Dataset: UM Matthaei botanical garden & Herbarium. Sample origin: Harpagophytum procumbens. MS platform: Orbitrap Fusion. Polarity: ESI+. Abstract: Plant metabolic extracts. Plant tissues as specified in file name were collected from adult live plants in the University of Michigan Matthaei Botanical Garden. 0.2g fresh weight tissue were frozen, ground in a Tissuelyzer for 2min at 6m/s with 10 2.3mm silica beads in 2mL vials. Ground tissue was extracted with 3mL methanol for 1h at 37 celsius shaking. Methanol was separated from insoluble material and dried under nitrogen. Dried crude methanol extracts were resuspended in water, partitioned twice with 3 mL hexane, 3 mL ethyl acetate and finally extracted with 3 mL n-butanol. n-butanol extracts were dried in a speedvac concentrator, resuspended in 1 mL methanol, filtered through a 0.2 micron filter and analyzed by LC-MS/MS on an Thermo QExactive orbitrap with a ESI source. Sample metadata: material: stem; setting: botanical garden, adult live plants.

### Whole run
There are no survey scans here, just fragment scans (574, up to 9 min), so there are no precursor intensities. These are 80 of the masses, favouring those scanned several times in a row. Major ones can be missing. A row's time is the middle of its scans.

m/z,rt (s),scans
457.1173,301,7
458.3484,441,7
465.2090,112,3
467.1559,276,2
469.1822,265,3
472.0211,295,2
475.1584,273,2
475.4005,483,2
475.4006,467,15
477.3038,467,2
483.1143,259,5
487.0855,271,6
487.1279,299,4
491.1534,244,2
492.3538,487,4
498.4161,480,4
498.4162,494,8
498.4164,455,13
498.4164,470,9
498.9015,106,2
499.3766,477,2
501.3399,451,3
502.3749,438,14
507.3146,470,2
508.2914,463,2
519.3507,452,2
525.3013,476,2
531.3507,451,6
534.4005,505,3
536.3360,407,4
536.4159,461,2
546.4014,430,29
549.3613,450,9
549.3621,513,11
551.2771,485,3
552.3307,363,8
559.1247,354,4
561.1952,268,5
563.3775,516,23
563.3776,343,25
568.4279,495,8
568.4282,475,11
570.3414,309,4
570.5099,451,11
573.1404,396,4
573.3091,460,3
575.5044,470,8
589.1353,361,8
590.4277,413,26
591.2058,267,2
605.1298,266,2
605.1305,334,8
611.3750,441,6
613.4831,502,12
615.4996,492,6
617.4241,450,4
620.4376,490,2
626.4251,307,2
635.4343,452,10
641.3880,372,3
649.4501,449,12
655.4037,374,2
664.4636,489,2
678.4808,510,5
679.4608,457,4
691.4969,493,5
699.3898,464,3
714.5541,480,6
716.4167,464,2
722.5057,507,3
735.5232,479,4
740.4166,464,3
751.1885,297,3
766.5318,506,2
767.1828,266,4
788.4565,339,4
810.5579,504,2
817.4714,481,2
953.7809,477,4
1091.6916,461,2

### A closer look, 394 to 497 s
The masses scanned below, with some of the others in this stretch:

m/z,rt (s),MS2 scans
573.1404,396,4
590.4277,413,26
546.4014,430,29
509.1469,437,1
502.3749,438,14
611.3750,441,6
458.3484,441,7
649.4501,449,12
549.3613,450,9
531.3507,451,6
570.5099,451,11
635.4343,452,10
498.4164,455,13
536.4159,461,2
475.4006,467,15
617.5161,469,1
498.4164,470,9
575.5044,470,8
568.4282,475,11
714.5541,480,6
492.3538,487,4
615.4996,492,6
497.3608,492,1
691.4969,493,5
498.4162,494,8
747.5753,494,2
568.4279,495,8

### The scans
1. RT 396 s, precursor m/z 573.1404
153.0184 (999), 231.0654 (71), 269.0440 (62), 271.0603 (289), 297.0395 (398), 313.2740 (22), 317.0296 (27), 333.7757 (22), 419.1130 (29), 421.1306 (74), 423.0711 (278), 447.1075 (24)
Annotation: [M+H]+ of C31H24O11; a weak lead is COc1ccc(C2CC(=O)c3c(O)cc(O)c(C4C(=O)c5c(O)cc(O)cc5OC4c4ccc(O)cc4)c3O2)cc1O or something close to it. Confidence 0.52.
Fragment ions:
423.0711 = C22H15O9+ (C9H10O2 lost)
421.1306 = C24H21O7+ (C7H4O4 lost)
297.0395 = C16H9O6+
271.0603 = C15H11O5+
269.0440 = C15H9O5+
231.0654 = C13H11O4+
153.0184 = C7H5O4+
Possible structures for C31H24O11 [M+H]+ (probability):
35% COc1ccc(C2CC(=O)c3c(O)cc(O)c(C4C(=O)c5c(O)cc(O)cc5OC4c4ccc(O)cc4)c3O2)cc1O
65% something else

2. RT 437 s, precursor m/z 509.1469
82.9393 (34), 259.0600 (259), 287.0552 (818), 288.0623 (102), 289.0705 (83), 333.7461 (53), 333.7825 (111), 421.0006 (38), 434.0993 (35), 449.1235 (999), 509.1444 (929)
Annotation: Candidate ion formulas, none certain: C27H25O10+ 0.15.

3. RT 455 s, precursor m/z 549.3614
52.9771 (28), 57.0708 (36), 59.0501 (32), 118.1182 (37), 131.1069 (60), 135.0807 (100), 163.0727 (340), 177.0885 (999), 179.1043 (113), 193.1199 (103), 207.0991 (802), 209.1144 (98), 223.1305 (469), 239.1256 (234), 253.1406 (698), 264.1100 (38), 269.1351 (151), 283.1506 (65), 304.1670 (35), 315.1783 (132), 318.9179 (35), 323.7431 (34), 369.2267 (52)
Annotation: Low-mass fragments fit 135.0807 C9H11O+, 131.1069 C7H15O2+.

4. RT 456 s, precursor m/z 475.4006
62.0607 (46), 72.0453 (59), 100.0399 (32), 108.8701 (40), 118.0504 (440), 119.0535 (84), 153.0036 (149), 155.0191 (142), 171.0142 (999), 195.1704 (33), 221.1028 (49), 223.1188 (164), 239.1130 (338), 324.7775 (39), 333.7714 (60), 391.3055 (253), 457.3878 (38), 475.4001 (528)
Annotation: Low-mass fragments fit 118.0504 C4H8NO3+, 72.0453 C3H6NO+.

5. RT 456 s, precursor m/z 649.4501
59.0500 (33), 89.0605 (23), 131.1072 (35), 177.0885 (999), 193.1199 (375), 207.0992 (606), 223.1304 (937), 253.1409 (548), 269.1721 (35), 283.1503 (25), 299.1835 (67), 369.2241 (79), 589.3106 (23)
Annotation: Best ion formula, uncertain: C32H66NaO11+. Another ion of the same compound would help confirm this. Confidence 0.63.
Fragment ions:
299.1835 = C14H28NaO5+

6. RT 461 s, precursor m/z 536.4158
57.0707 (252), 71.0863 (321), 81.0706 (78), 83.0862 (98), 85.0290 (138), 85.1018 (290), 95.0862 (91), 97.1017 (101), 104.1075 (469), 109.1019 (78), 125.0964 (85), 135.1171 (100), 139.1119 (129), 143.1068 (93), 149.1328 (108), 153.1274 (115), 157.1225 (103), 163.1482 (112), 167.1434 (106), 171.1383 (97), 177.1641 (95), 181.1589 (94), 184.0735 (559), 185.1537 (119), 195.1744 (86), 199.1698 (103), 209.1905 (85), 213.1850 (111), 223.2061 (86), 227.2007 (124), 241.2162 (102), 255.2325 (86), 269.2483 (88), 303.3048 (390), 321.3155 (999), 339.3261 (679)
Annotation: Low-mass fragments fit 171.1383 C10H19O2+, 167.1434 C11H19O+, 163.1482 C12H19+, 157.1225 C9H17O2+, 149.1328 C11H17+, 143.1068 C8H15O2+, 139.1119 C9H15O+, 135.1171 C10H15+, 125.0964 C8H13O+, 109.1019 C8H13+, 104.1075 C5H14NO+, 97.1017 C7H13+, 95.0862 C7H11+, 85.1018 C6H13+, 85.0290 C4H5O2+, 83.0862 C6H11+, 81.0706 C6H9+, 71.0863 C5H11+, 57.0707 C4H9+. Often a marker: 104.1075 (choline); isomers are possible.

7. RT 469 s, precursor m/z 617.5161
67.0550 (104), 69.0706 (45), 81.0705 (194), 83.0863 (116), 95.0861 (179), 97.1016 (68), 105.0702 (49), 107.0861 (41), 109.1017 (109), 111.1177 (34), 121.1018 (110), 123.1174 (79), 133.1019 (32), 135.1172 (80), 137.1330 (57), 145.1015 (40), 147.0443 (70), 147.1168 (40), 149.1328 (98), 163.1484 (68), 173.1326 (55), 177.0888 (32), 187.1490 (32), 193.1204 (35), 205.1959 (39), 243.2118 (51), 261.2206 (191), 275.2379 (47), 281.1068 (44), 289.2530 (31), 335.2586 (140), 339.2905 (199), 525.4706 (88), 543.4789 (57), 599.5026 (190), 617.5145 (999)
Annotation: Best ion formula, uncertain: C39H69O5+. Confidence 0.70.
Fragment ions:
617.5145 = precursor
599.5026 = C39H67O4+ (H2O lost)
543.4789 = C36H63O3+ (C3H6O2 lost)
339.2905 = C21H39O3+
335.2586 = C21H35O3+
289.2530 = C20H33O+
275.2379 = C19H31O+
261.2206 = C18H29O+
243.2118 = C18H27+
205.1959 = C15H25+
187.1490 = C14H19+
173.1326 = C13H17+
163.1484 = C12H19+
149.1328 = C11H17+
147.1168 = C11H15+
147.0443 = C9H7O2+
145.1015 = C11H13+
137.1330 = C10H17+
135.1172 = C10H15+
133.1019 = C10H13+
123.1174 = C9H15+
121.1018 = C9H13+
111.1177 = C8H15+
109.1017 = C8H13+
107.0861 = C8H11+
105.0702 = C8H9+
97.1016 = C7H13+
95.0861 = C7H11+
83.0863 = C6H11+
81.0705 = C6H9+
69.0706 = C5H9+
67.0550 = C5H7+

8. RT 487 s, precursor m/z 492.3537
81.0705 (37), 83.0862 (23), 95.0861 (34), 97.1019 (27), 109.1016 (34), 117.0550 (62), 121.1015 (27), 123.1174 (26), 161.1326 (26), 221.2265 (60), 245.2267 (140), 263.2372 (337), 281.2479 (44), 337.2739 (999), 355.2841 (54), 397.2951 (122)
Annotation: Ion formula C25H50NO8+; adduct and structure open. Some main peaks are unassigned, so the spectrum may be mixed.

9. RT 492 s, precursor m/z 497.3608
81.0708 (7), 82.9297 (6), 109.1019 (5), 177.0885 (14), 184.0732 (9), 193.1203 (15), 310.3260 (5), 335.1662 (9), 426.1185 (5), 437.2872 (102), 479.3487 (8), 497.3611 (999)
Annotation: Low-mass fragments fit 109.1019 C8H13+, 81.0708 C6H9+.

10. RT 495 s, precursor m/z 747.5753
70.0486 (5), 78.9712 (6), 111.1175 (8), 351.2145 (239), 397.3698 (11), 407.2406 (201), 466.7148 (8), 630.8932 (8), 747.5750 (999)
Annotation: Candidate ion formulas, none certain: C43H80NaO8+ 0.28; C40H79N2O10+ 0.10.

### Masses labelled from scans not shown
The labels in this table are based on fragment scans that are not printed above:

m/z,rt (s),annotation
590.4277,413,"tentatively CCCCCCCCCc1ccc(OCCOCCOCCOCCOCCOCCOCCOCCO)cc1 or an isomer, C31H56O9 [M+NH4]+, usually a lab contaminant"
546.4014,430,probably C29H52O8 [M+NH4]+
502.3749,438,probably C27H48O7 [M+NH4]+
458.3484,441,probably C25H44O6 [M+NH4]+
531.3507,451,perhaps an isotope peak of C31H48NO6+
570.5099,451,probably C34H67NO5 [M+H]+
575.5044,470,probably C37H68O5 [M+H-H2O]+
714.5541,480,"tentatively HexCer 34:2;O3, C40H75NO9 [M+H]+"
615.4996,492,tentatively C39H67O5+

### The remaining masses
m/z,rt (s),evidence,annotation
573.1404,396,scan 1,"tentatively COc1ccc(C2CC(=O)c3c(O)cc(O)c(C4C(=O)c5c(O)cc(O)cc5OC4c4ccc(O)cc4)c3O2)cc1O or an isomer, C31H24O11 [M+H]+"
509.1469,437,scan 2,no label
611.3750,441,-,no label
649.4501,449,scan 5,tentatively C32H66NaO11+
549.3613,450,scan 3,no label
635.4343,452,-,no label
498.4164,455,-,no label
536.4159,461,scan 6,no label
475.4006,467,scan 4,no label
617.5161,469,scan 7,tentatively C39H69O5+
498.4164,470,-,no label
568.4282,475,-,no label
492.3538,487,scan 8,probably C25H50NO8+ (the spectrum may be mixed)
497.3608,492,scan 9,no label
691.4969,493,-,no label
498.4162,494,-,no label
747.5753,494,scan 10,no label
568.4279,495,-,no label